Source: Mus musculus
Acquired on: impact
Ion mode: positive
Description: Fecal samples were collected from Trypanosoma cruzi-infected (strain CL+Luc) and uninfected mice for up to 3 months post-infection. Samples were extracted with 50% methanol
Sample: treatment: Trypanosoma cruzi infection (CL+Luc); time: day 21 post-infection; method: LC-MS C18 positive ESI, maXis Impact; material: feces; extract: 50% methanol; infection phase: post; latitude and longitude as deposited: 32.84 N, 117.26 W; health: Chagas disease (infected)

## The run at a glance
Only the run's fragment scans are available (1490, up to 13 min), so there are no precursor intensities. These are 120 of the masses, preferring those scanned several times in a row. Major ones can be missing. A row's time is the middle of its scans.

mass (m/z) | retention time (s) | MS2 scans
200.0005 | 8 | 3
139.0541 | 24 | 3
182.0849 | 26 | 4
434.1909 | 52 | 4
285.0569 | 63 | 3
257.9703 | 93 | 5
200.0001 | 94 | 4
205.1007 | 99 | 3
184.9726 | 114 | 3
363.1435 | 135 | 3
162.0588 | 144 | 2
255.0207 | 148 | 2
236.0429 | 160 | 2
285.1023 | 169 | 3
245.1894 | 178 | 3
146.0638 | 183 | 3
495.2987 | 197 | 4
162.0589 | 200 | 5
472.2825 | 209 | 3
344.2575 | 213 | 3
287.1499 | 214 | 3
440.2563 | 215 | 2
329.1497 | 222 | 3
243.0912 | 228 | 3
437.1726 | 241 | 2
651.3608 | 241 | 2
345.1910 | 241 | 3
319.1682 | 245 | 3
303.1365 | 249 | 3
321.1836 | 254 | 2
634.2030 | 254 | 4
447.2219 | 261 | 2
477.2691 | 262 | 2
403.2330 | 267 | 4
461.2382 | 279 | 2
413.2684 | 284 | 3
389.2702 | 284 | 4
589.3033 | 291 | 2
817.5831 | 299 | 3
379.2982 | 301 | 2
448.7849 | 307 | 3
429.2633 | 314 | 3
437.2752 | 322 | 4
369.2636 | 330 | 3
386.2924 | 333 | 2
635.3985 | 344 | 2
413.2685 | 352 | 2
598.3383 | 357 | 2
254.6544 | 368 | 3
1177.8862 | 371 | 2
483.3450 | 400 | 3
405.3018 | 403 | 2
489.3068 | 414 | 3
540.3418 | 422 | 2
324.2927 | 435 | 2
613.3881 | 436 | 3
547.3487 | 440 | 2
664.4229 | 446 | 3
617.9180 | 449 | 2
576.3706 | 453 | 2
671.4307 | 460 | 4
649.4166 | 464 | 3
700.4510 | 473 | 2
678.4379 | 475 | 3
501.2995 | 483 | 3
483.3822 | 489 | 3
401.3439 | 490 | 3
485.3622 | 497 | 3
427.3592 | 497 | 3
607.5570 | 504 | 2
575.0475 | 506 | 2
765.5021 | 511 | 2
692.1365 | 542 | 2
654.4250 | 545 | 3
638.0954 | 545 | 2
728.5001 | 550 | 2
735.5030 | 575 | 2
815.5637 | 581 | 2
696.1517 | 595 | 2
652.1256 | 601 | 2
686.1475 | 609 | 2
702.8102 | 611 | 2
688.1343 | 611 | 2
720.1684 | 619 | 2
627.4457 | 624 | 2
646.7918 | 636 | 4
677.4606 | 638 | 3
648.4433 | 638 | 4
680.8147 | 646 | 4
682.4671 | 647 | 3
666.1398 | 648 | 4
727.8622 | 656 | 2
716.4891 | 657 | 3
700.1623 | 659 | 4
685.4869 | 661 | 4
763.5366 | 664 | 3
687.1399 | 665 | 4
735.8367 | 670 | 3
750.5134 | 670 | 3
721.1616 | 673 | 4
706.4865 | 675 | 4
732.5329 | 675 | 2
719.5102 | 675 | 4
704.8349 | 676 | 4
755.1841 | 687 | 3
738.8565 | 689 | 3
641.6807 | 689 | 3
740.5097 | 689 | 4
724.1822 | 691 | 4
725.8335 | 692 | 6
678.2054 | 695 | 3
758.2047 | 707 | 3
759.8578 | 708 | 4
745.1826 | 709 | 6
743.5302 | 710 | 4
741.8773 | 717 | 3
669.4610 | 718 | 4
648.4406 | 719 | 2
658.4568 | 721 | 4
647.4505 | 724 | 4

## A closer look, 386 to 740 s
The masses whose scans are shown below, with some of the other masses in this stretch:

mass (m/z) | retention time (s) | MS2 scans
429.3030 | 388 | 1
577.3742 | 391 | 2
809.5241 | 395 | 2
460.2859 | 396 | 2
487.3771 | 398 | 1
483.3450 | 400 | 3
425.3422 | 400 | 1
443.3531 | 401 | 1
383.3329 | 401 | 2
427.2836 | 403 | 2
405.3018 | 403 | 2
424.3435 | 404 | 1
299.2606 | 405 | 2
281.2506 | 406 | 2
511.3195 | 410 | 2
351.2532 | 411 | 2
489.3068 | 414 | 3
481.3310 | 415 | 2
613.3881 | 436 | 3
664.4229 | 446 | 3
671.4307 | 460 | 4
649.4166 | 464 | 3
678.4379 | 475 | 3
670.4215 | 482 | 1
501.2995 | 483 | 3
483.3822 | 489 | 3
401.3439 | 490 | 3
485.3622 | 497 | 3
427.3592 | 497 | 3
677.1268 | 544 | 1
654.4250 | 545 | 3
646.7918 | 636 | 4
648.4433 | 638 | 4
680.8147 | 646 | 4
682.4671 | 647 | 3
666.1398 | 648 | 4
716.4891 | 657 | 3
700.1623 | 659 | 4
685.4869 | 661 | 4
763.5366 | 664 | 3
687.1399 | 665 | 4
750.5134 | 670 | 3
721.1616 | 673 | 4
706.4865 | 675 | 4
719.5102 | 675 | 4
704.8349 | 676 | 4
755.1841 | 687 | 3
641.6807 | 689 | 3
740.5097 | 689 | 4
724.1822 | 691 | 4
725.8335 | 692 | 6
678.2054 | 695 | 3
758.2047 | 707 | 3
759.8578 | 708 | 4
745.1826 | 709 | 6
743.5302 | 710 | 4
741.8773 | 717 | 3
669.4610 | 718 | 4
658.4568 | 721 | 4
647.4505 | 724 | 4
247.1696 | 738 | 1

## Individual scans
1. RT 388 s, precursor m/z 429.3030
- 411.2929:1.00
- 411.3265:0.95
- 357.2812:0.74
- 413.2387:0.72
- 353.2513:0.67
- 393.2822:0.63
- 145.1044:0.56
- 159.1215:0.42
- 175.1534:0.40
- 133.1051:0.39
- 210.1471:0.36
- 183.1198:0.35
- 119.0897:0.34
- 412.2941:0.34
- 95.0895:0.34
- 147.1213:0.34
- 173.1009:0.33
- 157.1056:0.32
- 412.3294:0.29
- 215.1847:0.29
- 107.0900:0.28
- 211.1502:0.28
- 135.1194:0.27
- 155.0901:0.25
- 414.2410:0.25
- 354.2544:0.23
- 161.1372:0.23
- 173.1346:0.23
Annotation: Tentative composition C27H41O4+. A better scan would help confirm this. Much of the strong signal is not assigned to this ion.

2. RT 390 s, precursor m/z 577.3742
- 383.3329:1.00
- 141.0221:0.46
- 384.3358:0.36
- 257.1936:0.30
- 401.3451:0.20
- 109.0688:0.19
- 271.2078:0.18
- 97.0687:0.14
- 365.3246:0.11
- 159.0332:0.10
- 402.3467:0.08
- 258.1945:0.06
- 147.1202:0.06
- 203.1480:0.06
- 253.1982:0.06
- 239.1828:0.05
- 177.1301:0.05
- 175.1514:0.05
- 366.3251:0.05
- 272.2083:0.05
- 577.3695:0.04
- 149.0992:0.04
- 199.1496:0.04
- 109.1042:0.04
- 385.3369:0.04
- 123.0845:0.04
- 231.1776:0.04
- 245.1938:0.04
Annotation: C33H53O8+; most likely C33H52O8 as [M+H]+. No structure assigned. Likely class: Steroids and steroid derivatives.
Assigned peaks:
199.1496 C15H19+
253.1982 C19H25+
257.1936 C18H25O+
271.2078 C19H27O+
365.3246 C27H41+
383.3329 C27H43O+ (C6H10O7 lost)
401.3451 C27H45O2+ (C6H8O6 lost)

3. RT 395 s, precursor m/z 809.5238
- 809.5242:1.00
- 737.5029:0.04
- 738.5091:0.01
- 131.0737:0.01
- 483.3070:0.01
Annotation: Tentative composition C39H78NaO15+. This ion alone may not settle the call.
Assigned peaks:
737.5029 C36H74NaO13+ (C3H4O2 lost)
809.5242 C39H78NaO15+ (precursor)

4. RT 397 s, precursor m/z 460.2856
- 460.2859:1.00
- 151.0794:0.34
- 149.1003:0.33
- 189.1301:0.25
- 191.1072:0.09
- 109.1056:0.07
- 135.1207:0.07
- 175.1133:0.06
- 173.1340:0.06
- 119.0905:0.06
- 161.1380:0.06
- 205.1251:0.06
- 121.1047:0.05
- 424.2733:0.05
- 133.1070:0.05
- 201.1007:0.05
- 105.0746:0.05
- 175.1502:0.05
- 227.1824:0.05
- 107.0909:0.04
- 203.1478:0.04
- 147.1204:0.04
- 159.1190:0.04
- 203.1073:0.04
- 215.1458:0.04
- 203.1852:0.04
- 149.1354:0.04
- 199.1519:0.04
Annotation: No formula scored well. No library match.

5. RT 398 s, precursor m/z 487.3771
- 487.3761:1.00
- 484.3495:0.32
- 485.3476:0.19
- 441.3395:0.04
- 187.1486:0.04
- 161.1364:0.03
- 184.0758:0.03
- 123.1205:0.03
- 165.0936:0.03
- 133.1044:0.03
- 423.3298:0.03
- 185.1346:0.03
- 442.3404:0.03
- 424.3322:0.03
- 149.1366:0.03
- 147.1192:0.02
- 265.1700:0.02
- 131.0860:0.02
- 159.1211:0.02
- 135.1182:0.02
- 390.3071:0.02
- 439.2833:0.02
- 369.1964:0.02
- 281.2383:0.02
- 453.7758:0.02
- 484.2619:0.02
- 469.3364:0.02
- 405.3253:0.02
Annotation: No formula scored well. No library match.

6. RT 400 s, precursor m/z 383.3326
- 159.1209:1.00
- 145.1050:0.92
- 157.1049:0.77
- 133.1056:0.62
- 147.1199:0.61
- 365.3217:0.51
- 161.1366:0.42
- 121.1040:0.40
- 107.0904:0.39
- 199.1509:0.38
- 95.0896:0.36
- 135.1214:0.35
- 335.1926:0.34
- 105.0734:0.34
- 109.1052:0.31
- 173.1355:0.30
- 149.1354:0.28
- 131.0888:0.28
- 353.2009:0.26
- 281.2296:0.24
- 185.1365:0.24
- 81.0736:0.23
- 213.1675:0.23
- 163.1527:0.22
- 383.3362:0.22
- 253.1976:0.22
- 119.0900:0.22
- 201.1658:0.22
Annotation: The ion is C27H43O+. Much of the strong signal is not assigned to this ion.

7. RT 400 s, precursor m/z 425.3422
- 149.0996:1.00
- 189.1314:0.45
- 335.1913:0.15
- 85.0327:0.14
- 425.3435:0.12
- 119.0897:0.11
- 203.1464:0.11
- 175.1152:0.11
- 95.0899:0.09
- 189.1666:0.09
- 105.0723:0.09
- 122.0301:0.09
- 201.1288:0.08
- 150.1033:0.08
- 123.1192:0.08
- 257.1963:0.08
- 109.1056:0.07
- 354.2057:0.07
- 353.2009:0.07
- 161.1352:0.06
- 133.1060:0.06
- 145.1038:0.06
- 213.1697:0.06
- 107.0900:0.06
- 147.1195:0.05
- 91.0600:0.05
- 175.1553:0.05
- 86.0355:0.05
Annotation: Tentative composition C29H45O2+. Much of the strong signal is not assigned to this ion.

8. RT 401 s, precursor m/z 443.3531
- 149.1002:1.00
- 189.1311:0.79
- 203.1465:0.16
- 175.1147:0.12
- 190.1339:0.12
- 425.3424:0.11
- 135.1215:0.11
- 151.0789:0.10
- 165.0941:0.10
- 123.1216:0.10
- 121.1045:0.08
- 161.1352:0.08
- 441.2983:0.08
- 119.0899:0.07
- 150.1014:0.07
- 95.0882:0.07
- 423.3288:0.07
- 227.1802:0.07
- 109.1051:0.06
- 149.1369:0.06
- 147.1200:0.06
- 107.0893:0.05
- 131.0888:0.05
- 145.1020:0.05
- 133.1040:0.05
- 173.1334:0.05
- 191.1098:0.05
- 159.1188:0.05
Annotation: Tentative composition C29H47O3+. A better scan would help confirm this. Much of the strong signal is not assigned to this ion.

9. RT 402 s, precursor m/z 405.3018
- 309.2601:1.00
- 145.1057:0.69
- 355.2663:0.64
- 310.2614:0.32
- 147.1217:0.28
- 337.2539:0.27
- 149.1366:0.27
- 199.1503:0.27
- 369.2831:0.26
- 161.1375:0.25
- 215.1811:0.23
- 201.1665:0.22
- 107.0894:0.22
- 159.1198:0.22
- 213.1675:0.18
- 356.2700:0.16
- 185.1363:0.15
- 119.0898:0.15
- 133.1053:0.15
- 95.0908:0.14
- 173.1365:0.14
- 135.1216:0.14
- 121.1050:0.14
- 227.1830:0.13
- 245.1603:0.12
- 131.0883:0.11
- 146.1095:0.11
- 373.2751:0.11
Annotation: The ion is C25H41O4+. A better scan would help confirm this. Much of the strong signal is not assigned to this ion.

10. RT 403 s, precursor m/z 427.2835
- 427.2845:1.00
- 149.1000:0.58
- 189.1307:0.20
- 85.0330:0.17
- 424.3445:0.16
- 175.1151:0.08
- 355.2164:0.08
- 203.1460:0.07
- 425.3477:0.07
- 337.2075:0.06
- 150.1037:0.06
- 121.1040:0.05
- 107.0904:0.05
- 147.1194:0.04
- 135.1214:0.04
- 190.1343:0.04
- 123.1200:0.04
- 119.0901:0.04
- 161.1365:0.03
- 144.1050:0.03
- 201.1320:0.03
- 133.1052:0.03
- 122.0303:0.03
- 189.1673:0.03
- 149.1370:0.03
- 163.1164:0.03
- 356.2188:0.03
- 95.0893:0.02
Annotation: Tentative composition C25H40NaO4+. This ion alone may not settle the call. Much of the strong signal is not assigned to this ion.

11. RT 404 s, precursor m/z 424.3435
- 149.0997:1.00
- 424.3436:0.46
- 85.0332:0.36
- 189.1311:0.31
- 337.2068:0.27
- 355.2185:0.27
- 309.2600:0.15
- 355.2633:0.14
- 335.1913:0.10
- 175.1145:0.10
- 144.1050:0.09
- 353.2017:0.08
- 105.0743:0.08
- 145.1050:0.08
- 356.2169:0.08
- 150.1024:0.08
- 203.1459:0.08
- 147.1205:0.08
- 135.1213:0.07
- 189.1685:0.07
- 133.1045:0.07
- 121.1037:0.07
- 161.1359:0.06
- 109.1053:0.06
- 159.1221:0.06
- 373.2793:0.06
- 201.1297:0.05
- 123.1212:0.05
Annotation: Tentative composition C25H46NO4+. A better scan would help confirm this. Much of the strong signal is not assigned to this ion.

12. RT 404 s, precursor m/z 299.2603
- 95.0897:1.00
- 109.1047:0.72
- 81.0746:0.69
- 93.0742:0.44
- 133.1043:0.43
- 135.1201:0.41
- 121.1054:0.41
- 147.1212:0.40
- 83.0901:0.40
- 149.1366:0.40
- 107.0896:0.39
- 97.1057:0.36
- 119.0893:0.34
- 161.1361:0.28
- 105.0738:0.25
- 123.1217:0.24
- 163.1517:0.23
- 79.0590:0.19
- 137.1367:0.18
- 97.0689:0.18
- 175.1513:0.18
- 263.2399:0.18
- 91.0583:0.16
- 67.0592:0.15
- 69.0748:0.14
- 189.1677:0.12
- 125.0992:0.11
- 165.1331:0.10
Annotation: The ion is C18H35O3+. A better scan would help confirm this. Much of the strong signal is not assigned to this ion.

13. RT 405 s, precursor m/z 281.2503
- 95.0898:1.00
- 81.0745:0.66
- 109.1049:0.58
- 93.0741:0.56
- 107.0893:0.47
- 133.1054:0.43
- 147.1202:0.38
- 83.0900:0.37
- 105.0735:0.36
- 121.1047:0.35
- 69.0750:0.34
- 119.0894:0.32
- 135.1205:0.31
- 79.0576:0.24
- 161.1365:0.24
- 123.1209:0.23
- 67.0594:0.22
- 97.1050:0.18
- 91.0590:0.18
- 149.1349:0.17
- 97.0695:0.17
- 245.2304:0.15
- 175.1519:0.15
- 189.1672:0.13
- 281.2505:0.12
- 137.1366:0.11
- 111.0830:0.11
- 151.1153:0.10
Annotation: The ion is C18H33O2+. Much of the strong signal is not assigned to this ion.

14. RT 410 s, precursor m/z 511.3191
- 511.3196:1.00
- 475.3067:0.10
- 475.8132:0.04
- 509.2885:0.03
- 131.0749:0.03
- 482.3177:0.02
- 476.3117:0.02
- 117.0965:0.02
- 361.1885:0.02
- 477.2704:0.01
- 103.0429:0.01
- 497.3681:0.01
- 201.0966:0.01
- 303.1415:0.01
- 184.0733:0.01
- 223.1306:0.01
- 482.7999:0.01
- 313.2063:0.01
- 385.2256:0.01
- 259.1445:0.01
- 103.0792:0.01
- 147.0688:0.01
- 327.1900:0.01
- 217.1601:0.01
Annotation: Tentative composition C26H49NaO6P+. This ion alone may not settle the call.

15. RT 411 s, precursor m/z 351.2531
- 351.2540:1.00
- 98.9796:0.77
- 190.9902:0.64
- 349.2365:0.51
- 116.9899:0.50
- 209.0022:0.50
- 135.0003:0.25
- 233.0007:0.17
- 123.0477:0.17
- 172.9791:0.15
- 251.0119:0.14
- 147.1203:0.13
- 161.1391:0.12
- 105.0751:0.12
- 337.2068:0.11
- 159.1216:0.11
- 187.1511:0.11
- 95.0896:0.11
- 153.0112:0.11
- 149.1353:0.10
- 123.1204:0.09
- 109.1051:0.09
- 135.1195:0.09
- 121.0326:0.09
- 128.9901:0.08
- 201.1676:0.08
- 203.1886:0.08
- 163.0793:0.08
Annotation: Tentative composition C21H35O4+. The call may need more than this one scan. Much of the strong signal is not assigned to this ion.

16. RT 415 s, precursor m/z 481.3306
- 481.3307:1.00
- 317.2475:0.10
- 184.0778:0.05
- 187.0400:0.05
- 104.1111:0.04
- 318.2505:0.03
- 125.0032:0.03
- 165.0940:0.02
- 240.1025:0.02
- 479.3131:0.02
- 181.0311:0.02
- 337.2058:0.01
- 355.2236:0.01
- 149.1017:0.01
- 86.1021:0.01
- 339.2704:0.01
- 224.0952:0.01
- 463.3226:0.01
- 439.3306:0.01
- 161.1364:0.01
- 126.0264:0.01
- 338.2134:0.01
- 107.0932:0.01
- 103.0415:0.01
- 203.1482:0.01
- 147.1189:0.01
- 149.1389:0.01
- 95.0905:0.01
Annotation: No formula scored well. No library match.

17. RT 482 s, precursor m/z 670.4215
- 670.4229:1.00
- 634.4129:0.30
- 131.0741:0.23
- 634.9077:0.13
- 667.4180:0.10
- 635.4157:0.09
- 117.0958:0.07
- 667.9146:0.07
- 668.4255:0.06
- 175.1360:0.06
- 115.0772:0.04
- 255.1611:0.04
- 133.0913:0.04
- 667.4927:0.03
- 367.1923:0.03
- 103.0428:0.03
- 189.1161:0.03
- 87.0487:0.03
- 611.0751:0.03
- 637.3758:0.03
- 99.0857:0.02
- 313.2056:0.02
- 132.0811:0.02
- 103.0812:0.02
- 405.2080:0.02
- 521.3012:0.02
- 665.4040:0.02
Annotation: No formula scored well. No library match.

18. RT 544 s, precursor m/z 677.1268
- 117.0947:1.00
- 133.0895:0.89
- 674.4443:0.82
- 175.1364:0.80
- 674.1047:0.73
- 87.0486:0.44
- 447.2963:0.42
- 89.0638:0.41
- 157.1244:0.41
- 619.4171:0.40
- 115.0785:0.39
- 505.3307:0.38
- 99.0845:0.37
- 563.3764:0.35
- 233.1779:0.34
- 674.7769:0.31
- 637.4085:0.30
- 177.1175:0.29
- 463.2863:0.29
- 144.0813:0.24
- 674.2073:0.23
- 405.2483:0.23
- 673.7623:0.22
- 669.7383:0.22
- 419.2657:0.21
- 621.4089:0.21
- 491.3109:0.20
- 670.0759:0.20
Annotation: No formula scored well. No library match.

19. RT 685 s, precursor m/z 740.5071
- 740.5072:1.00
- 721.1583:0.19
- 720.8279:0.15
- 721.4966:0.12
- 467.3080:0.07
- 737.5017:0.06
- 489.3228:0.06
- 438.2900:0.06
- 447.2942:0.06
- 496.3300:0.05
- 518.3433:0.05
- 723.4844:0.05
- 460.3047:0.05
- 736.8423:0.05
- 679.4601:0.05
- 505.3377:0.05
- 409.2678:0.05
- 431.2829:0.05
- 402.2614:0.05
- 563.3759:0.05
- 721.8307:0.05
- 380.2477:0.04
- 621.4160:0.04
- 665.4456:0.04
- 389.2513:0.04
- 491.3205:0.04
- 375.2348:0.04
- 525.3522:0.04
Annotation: Precursor loses NH3 to 723.4844. No formula scored well. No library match.

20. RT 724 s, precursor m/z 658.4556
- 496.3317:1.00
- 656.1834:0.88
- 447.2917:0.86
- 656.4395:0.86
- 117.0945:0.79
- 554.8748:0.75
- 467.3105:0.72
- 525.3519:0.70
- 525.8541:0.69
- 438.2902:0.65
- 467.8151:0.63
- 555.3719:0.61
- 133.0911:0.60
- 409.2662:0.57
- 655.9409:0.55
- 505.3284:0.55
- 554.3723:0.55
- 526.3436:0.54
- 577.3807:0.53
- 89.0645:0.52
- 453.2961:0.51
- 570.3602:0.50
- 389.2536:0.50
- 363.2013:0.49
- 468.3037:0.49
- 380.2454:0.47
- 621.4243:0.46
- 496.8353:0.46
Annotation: Tentative composition C35H64NO10+.

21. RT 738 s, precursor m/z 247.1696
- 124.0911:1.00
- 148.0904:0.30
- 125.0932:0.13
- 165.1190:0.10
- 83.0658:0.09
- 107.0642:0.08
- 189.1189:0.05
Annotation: Tentative composition C12H19N6+. A better scan would help confirm this. Much of the strong signal is not assigned to this ion.

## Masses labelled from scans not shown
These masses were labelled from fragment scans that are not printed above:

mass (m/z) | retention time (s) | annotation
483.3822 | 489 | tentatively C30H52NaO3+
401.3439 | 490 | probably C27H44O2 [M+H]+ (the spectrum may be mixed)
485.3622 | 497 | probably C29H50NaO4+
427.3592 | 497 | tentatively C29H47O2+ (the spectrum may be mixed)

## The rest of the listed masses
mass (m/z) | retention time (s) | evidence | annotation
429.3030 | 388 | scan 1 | tentatively C27H41O4+ (the spectrum may be mixed)
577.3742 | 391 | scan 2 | probably C33H52O8 [M+H]+
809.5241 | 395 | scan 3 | tentatively C39H78NaO15+
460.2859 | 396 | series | likely a PEG-type polymer or detergent, in a series 44.026 Da apart in neutral mass
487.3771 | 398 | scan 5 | unassigned
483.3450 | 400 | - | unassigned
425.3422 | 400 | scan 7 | tentatively C29H45O2+ (the spectrum may be mixed)
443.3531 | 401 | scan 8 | tentatively C29H47O3+ (the spectrum may be mixed)
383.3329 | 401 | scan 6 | probably C27H43O+ (the spectrum may be mixed)
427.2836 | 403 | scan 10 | tentatively C25H40NaO4+ (the spectrum may be mixed)
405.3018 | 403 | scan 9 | probably C25H41O4+ (the spectrum may be mixed)
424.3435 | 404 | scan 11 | tentatively C25H46NO4+ (the spectrum may be mixed)
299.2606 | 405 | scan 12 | probably C18H35O3+ (the spectrum may be mixed)
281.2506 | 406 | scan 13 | probably C18H33O2+ (the spectrum may be mixed)
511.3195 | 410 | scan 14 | tentatively C26H49NaO6P+
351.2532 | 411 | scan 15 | tentatively C21H35O4+ (the spectrum may be mixed)
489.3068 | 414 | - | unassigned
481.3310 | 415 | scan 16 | unassigned
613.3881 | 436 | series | likely a PEG-type polymer or detergent, in a series 44.026 Da apart in neutral mass
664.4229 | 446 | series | likely a PEG-type polymer or detergent, in a series 44.026 Da apart in neutral mass
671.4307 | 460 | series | likely a PEG-type polymer or detergent, in a series 44.026 Da apart in neutral mass
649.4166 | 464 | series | likely a PEG-type polymer or detergent, in a series 44.026 Da apart in neutral mass
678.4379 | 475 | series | likely a PEG-type polymer or detergent, in a series 44.026 Da apart in neutral mass
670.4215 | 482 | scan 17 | unassigned
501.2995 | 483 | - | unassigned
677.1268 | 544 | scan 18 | unassigned
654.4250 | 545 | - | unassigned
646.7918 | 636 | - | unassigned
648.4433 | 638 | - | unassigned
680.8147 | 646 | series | likely a PEG-type polymer or detergent, in a series 44.026 Da apart in neutral mass
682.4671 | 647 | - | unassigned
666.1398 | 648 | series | likely a PEG-type polymer or detergent, in a series 44.026 Da apart in neutral mass
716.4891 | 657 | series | likely a PEG-type polymer or detergent, in a series 44.026 Da apart in neutral mass
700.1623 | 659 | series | likely a PEG-type polymer or detergent, in a series 44.026 Da apart in neutral mass
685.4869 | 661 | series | likely a PEG-type polymer or detergent, in a series 44.026 Da apart in neutral mass
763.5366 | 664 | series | likely a PEG-type polymer or detergent, in a series 44.026 Da apart in neutral mass
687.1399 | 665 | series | likely a PEG-type polymer or detergent, in a series 44.026 Da apart in neutral mass
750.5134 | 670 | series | likely a PEG-type polymer or detergent, in a series 44.026 Da apart in neutral mass
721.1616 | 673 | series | likely a PEG-type polymer or detergent, in a series 44.026 Da apart in neutral mass
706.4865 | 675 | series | likely a PEG-type polymer or detergent, in a series 44.026 Da apart in neutral mass
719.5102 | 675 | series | likely a PEG-type polymer or detergent, in a series 44.026 Da apart in neutral mass
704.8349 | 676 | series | likely a PEG-type polymer or detergent, in a series 44.026 Da apart in neutral mass
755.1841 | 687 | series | likely a PEG-type polymer or detergent, in a series 44.026 Da apart in neutral mass
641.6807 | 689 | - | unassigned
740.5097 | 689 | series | likely a PEG-type polymer or detergent, in a series 44.026 Da apart in neutral mass
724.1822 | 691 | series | likely a PEG-type polymer or detergent, in a series 44.026 Da apart in neutral mass
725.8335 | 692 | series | likely a PEG-type polymer or detergent, in a series 44.026 Da apart in neutral mass
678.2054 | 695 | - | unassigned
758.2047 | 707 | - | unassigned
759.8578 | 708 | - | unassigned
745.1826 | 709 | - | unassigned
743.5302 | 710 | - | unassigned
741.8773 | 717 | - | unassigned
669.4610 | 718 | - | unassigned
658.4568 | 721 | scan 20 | tentatively C35H64NO10+
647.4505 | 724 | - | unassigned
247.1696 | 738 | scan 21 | tentatively C12H19N6+ (the spectrum may be mixed)